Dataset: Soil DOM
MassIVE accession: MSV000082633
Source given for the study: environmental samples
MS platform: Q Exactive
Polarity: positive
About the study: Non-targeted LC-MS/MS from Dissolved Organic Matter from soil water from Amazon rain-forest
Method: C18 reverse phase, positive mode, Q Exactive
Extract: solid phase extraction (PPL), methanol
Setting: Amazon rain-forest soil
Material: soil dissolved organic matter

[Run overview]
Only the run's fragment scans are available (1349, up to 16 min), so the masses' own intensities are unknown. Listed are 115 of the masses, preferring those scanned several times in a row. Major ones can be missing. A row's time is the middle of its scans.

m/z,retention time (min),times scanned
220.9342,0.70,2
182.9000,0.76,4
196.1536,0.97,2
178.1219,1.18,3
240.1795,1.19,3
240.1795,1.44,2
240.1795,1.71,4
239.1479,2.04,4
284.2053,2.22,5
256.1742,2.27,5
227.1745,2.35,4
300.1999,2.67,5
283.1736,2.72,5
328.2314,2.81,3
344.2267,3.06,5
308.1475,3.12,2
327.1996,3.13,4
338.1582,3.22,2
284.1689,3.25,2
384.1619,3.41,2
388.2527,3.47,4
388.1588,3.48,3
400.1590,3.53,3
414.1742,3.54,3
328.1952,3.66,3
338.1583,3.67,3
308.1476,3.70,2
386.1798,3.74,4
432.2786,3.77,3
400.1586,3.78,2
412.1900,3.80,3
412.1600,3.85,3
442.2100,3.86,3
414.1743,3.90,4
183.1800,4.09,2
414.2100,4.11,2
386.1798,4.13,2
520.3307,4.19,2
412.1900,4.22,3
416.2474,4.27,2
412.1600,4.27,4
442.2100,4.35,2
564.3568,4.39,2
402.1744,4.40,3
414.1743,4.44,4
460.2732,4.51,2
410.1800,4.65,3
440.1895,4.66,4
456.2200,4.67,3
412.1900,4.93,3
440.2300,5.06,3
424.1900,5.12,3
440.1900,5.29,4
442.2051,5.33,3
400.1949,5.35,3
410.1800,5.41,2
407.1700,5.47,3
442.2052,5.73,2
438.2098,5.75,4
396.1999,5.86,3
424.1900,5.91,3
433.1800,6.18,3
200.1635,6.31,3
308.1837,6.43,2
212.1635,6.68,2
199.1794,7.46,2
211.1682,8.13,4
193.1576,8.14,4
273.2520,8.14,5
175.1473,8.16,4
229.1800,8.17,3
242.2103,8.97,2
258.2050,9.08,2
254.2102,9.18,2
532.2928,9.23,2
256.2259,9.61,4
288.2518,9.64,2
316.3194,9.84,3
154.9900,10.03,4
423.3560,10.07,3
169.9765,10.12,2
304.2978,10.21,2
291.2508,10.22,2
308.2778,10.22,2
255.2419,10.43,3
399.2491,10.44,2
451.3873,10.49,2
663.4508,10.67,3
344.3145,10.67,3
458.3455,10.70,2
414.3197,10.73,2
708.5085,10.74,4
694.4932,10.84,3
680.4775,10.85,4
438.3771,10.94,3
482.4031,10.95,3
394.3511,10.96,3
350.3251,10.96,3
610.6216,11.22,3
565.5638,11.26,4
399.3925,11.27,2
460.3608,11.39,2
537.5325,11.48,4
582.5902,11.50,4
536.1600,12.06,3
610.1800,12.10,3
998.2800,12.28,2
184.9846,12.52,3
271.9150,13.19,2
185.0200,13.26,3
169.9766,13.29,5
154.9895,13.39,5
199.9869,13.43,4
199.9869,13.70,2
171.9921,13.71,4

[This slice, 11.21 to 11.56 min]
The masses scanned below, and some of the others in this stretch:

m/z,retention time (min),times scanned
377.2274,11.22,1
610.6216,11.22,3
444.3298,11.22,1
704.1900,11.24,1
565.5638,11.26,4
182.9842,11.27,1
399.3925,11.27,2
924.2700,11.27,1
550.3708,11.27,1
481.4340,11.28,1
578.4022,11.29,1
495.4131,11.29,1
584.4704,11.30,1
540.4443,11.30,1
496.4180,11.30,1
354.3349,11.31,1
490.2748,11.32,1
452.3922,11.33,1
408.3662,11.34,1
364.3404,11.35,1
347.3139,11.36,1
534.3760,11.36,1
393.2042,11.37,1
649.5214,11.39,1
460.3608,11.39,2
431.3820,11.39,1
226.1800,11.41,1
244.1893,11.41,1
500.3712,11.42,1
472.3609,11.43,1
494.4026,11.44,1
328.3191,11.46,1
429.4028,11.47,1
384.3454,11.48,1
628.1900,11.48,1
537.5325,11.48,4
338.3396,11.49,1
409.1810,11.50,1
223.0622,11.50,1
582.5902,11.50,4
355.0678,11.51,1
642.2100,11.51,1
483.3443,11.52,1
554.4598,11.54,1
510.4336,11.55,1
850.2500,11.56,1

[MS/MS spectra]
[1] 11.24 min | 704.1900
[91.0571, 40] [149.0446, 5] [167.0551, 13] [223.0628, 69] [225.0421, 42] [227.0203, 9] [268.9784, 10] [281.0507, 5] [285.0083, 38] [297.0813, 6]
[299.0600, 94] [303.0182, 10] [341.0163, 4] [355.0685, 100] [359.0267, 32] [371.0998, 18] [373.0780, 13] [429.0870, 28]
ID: Likely siloxane background ion. (p = 0.95)

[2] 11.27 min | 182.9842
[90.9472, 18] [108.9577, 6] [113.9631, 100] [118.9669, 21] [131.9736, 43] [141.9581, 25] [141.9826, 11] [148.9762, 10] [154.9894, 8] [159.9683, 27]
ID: Likely inorganic or metal-containing ion. (p = 0.80)

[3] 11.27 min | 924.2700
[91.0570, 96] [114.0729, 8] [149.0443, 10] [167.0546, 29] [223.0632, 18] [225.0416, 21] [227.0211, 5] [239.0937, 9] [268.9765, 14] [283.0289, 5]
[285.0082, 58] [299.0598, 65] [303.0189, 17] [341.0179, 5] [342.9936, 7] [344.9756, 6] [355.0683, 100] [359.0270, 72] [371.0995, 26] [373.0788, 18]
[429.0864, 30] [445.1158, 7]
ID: Likely siloxane background ion. (p = 0.95)

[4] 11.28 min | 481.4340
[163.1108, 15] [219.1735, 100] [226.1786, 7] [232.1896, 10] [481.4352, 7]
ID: Ion C29H57N2O3+, likely [M+H]+ of C29H56N2O3; structure open. This scan alone may not settle the call. (p = 0.74).
Peak assignments: 163.1108 C11H15O+; 219.1735 C15H23O+; 226.1786 C13H24NO2+; 232.1896 C12H26NO3+; 481.4352 C29H57N2O3+ (precursor)

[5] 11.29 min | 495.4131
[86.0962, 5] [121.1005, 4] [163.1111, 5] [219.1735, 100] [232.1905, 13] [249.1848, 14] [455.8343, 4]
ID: Tentative formulas, best first: C29H55N2O4+, score 0.86. Top candidate: [M+H]+ of C29H54N2O4. Assuming C29H55N2O4+: peaks explained: 249.1848 C16H25O2+, 232.1905 C12H26NO3+, 219.1735 C15H23O+, 163.1111 C11H15O+, 121.1005 C9H13+, 86.0962 C5H12N+. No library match.

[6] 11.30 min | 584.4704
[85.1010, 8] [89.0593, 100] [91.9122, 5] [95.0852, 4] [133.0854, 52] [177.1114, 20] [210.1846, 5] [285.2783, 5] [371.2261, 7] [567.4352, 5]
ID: [M+NH4]+ of C30H62O9; a weak lead is CCCCCCCCCCCCCCOCCOCCOCCOCCOCCOCCOCCOCCO or something close to it. (p = 0.64). Class: Organooxygen compounds.
Peak assignments: 85.1010 C6H13+; 89.0593 C4H9O2+; 95.0852 C7H11+; 133.0854 C6H13O3+; 177.1114 C8H17O4+; 210.1846 C13H24NO+; 285.2783 C18H37O2+; 371.2261 C16H35O9+

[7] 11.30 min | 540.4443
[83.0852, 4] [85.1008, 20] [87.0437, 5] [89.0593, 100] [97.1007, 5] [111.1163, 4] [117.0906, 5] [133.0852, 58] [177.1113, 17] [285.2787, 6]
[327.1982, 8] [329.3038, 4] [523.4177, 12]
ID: [M+NH4]+ of C28H58O8; a weak lead is CCCCCCCCCCCCCCOCCOCCOCCOCCOCCOCCOCCO or something close to it. (p = 0.53). Class: Organooxygen compounds.
Peak assignments: 83.0852 C6H11+; 85.1008 C6H13+; 87.0437 C4H7O2+; 97.1007 C7H13+; 111.1163 C8H15+; 117.0906 C6H13O2+; 285.2787 C18H37O2+; 523.4177 C28H59O8+

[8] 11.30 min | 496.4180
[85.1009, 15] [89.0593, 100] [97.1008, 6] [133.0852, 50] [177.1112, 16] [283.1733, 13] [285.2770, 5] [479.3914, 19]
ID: [M+NH4]+ of C26H54O7; a weak lead is 3,6,9,12,15,18-Hexaoxadotriacontan-1-ol, CCCCCCCCCCCCCCOCCOCCOCCOCCOCCOCCO or something close to it. (p = 0.59). Class: Organooxygen compounds.
Peak assignments: 85.1009 C6H13+; 97.1008 C7H13+; 283.1733 C12H27O7+; 479.3914 C26H55O7+

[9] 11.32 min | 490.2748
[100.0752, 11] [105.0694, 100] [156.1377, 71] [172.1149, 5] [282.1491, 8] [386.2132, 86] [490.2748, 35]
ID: Fragments with one fitting formula: 156.1377 C9H18NO+, 105.0694 C8H9+, 100.0752 C5H10NO+. Tentative formulas, best first: C31H40NO2S+, score 0.10. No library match.

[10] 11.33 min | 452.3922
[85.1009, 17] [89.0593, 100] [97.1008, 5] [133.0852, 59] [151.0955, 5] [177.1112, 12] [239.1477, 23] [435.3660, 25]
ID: Likely CCCCCCCCCCCCCCOCCOCCOCCOCCOCCO or a close isomer (C24H50O6, [M+NH4]+). (p = 0.73). Class: Organooxygen compounds.
Peak assignments: 85.1009 C6H13+; 97.1008 C7H13+; 151.0955 C6H15O4+; 239.1477 C10H23O6+; 435.3660 C24H51O6+

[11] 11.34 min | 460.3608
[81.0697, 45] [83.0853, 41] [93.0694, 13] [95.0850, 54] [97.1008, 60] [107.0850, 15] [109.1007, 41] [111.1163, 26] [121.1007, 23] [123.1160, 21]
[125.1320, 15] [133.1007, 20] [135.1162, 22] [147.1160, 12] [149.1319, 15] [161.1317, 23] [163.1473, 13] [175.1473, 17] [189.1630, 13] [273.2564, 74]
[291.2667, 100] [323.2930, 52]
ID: Ion C25H50NO6+, likely [M+NH4]+ of C25H46O6; structure open. (p = 0.99). Class: Fatty Acyls.
Peak assignments: 81.0697 C6H9+; 83.0853 C6H11+; 93.0694 C7H9+; 95.0850 C7H11+; 97.1008 C7H13+; 107.0850 C8H11+; 109.1007 C8H13+; 111.1163 C8H15+; 121.1007 C9H13+; 123.1160 C9H15+; 125.1320 C9H17+; 133.1007 C10H13+; 135.1162 C10H15+; 147.1160 C11H15+; 149.1319 C11H17+; 161.1317 C12H17+; 163.1473 C12H19+; 175.1473 C13H19+; 189.1630 C14H21+; 323.2930 C21H39O2+

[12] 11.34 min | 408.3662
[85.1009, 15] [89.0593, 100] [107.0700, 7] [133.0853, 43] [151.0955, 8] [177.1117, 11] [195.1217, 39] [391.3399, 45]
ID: [M+NH4]+ of C22H46O5; a weak lead is 2-[2-[2-(2-tetradecoxyethoxy)ethoxy]ethoxy]ethanol, CCCCCCCCCCCCCCOCCOCCOCCOCCO or something close to it. (p = 0.69). Class: Organooxygen compounds.
Peak assignments: 85.1009 C6H13+; 107.0700 C4H11O3+; 151.0955 C6H15O4+; 195.1217 C8H19O5+; 391.3399 C22H47O5+

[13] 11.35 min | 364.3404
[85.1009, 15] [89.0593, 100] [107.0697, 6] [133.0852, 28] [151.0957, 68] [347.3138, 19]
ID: [M+NH4]+ of C20H42O4; a weak lead is 2-[2-(2-tetradecoxyethoxy)ethoxy]ethanol, CCCCCCCCCCCCCCOCCOCCOCCO or something close to it. (p = 0.61). Class: Organooxygen compounds.
Peak assignments: 85.1009 C6H13+; 107.0697 C4H11O3+; 151.0957 C6H15O4+; 347.3138 C20H43O4+

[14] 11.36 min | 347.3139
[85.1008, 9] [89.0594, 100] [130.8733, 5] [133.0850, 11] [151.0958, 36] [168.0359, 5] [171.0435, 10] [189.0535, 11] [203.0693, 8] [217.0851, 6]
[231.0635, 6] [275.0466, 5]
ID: Appears at about the same time as scan 13, and the two masses fit one molecule, C20H42O4, as [M+NH4]+ there and [M+H]+ here. Likely 2-[2-(2-tetradecoxyethoxy)ethoxy]ethanol, CCCCCCCCCCCCCCOCCOCCOCCO or a close isomer (C20H42O4, [M+H]+). (p = 0.71). Class: Organooxygen compounds.
Peak assignments: 85.1008 C6H13+; 151.0958 C6H15O4+

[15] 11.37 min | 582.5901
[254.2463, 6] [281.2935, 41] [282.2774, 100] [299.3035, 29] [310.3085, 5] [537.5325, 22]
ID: [M+NH4]+ of C36H72N2O2; a weak lead is N-[2-(hexadecanoylamino)ethyl]octadecanamide, CCCCCCCCCCCCCCCCCC(=O)NCCNC(=O)CCCCCCCCCCCCCCC or something close to it. (p = 0.65).
Peak assignments: 254.2463 C16H32NO+; 281.2935 C18H37N2+; 282.2774 C18H36NO+; 299.3035 C18H39N2O+; 310.3085 C20H40NO+; 537.5325 C34H69N2O2+

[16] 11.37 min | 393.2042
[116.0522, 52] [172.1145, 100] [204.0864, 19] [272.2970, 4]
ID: Ion C18H37N2OS3+, likely [M+H]+ of C18H36N2OS3; structure open. (p = 0.76).
Chance of each structure for C18H36N2OS3 [M+H]+: CCCCN(CCCC)C(=O)SSC(=S)N(CCCC)CCCC (in silico) 10%; CCCCN(CCCC)C(=S)S(=O)C(=S)N(CCCC)CCCC (in silico) 5%; something else 85%
Peak assignments: 116.0522 C5H10NS+; 172.1145 C9H18NS+; 204.0864 C9H18NS2+

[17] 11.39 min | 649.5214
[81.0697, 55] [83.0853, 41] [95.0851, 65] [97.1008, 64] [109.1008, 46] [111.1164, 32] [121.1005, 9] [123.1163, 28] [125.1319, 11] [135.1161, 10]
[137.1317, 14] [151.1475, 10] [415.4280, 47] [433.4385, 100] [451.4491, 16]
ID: The ion is C36H73O9+. (p = 0.99). Class: Fatty Acyls.
Peak assignments: 81.0697 C6H9+; 83.0853 C6H11+; 95.0851 C7H11+; 97.1008 C7H13+; 109.1008 C8H13+; 111.1164 C8H15+; 121.1005 C9H13+; 123.1163 C9H15+; 125.1319 C9H17+; 135.1161 C10H15+; 137.1317 C10H17+; 151.1475 C11H19+; 451.4491 C30H59O2+

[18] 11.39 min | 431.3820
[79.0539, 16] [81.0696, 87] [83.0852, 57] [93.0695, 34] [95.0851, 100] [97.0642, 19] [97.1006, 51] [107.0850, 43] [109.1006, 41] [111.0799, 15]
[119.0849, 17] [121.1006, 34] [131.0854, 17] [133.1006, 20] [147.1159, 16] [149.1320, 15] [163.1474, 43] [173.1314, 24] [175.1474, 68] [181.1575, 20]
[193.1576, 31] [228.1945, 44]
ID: Tentative formulas, best first: C24H51N2O4+, score 0.63. Assuming C24H51N2O4+: assigned product ions: 228.1945 C13H26NO2+, 193.1576 C13H21O+, 181.1575 C12H21O+, 175.1474 C13H19+, 173.1314 C13H17+, 163.1474 C12H19+, 149.1320 C11H17+, 147.1159 C11H15+, 133.1006 C10H13+, 131.0854 C10H11+, 121.1006 C9H13+, 119.0849 C9H11+, 111.0799 C7H11O+, 109.1006 C8H13+, 107.0850 C8H11+, 97.1006 C7H13+, 97.0642 C6H9O+, 95.0851 C7H11+, 93.0695 C7H9+, 83.0852 C6H11+, 81.0696 C6H9+, 79.0539 C6H7+. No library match.

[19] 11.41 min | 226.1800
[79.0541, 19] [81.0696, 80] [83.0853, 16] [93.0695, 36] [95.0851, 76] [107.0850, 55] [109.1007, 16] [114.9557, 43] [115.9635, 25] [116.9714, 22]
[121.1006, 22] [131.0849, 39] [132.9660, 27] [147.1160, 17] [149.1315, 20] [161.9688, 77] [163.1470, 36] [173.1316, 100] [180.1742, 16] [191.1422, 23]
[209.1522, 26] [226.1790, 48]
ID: Ion formula probably C13H24NO2+. (p = 0.88).
Peak assignments: 79.0541 C6H7+; 81.0696 C6H9+; 83.0853 C6H11+; 93.0695 C7H9+; 95.0851 C7H11+; 107.0850 C8H11+; 109.1007 C8H13+; 121.1006 C9H13+; 131.0849 C10H11+; 147.1160 C11H15+; 149.1315 C11H17+; 163.1470 C12H19+; 173.1316 C13H17+; 180.1742 C12H22N+; 191.1422 C13H19O+; 209.1522 C13H21O2+; 226.1790 C13H24NO2+ (precursor)

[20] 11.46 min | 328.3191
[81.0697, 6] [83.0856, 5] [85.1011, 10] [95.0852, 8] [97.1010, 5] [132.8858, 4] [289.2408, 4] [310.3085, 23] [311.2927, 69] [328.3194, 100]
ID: Likely NAE 18:0, CCCCCCCCCCCCCCCCCC(=O)NCCO or a close isomer (C20H41NO2, [M+H]+). (p = 0.81). Class: Organonitrogen compounds.
Peak assignments: 81.0697 C6H9+; 83.0856 C6H11+; 85.1011 C6H13+; 95.0852 C7H11+; 97.1010 C7H13+; 310.3085 C20H40NO+; 311.2927 C20H39O2+; 328.3194 C20H42NO2+ (precursor)

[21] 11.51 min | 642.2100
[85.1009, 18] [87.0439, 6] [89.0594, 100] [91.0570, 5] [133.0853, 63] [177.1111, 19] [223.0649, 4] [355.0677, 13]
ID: Fragments with one fitting formula: 133.0853 C6H13O3+, 89.0594 C4H9O2+, 87.0439 C4H7O2+, 85.1009 C6H13+. No formula scored well. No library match.

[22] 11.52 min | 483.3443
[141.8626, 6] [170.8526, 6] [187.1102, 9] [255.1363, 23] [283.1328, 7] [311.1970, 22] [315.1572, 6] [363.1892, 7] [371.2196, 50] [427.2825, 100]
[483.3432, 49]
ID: The ion is C31H47O4+. (p = 0.96).
Peak assignments: 187.1102 C13H15O+; 255.1363 C17H19O2+; 283.1328 C18H19O3+; 315.1572 C19H23O4+; 371.2196 C23H31O4+; 427.2825 C27H39O4+; 483.3432 C31H47O4+ (precursor)

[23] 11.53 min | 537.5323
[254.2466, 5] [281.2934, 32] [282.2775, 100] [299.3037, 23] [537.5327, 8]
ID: [M+H]+ of C34H68N2O2; a weak lead is N-[2-(hexadecanoylamino)ethyl]hexadecanamide, CCCCCCCCCCCCCCCC(=O)NCCNC(=O)CCCCCCCCCCCCCCC or something close to it. (p = 0.57). Class: Fatty Acyls.
Peak assignments: 254.2466 C16H32NO+; 281.2934 C18H37N2+; 282.2775 C18H36NO+; 299.3037 C18H39N2O+; 537.5327 C34H69N2O2+ (precursor)

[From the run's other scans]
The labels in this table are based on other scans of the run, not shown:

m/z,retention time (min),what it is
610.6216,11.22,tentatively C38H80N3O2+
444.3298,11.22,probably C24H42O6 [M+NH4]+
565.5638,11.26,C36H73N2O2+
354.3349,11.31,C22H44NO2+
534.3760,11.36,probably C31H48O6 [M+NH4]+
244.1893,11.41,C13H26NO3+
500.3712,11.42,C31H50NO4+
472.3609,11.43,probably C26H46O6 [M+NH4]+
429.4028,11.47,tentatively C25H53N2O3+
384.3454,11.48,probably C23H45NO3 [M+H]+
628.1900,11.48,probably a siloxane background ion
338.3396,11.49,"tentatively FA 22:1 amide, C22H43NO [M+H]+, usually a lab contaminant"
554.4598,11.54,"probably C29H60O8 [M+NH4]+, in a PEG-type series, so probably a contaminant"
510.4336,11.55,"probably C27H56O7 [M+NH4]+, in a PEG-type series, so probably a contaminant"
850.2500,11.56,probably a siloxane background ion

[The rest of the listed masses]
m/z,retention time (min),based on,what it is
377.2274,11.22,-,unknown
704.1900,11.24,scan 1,probably a siloxane background ion
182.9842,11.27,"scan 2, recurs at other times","probably an inorganic or metal-containing ion (perhaps background, or a peak's tail)"
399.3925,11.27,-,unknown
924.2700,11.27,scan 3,probably a siloxane background ion
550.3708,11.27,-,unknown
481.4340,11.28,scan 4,probably C29H56N2O3 [M+H]+
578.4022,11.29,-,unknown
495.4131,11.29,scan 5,unknown
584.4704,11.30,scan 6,"tentatively CCCCCCCCCCCCCCOCCOCCOCCOCCOCCOCCOCCOCCO or an isomer, C30H62O9 [M+NH4]+, usually a lab contaminant"
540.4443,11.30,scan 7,"tentatively CCCCCCCCCCCCCCOCCOCCOCCOCCOCCOCCOCCO or an isomer, C28H58O8 [M+NH4]+, usually a lab contaminant"
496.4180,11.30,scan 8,"tentatively 3,6,9,12,15,18-Hexaoxadotriacontan-1-ol or an isomer, C26H54O7 [M+NH4]+, usually a lab contaminant"
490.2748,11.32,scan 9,unknown
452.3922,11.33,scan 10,"likely CCCCCCCCCCCCCCOCCOCCOCCOCCOCCO or an isomer, C24H50O6 [M+NH4]+, usually a lab contaminant"
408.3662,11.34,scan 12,"tentatively 2-[2-[2-(2-tetradecoxyethoxy)ethoxy]ethoxy]ethanol or an isomer, C22H46O5 [M+NH4]+, usually a lab contaminant"
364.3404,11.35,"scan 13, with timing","probably [M+NH4]+ of the molecule that gives 347.3139 (likely 2-[2-(2-tetradecoxyethoxy)ethoxy]ethanol or an isomer), usually a lab contaminant"
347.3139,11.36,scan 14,"likely 2-[2-(2-tetradecoxyethoxy)ethoxy]ethanol or an isomer, C20H42O4 [M+H]+, usually a lab contaminant"
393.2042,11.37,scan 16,probably C18H36N2OS3 [M+H]+
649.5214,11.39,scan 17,C36H73O9+
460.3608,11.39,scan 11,probably C25H46O6 [M+NH4]+
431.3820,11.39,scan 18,unknown
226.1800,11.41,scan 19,tentatively C13H24NO2+
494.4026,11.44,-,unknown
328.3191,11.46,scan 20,"likely NAE 18:0 or an isomer, C20H41NO2 [M+H]+"
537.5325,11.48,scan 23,"tentatively N-[2-(hexadecanoylamino)ethyl]hexadecanamide or an isomer, C34H68N2O2 [M+H]+, usually a lab contaminant"
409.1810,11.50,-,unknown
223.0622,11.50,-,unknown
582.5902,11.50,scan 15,"tentatively N-[2-(hexadecanoylamino)ethyl]octadecanamide or an isomer, C36H72N2O2 [M+NH4]+, usually a lab contaminant"
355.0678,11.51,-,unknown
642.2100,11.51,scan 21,unknown
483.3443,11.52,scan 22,C31H47O4+

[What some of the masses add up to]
- At 11.36 min, 2 masses probably come from one molecule, likely 2-[2-(2-tetradecoxyethoxy)ethoxy]ethanol or an isomer (C20H42O4), usually a lab contaminant: 347.3139 [M+H]+ and 364.3404 [M+NH4]+.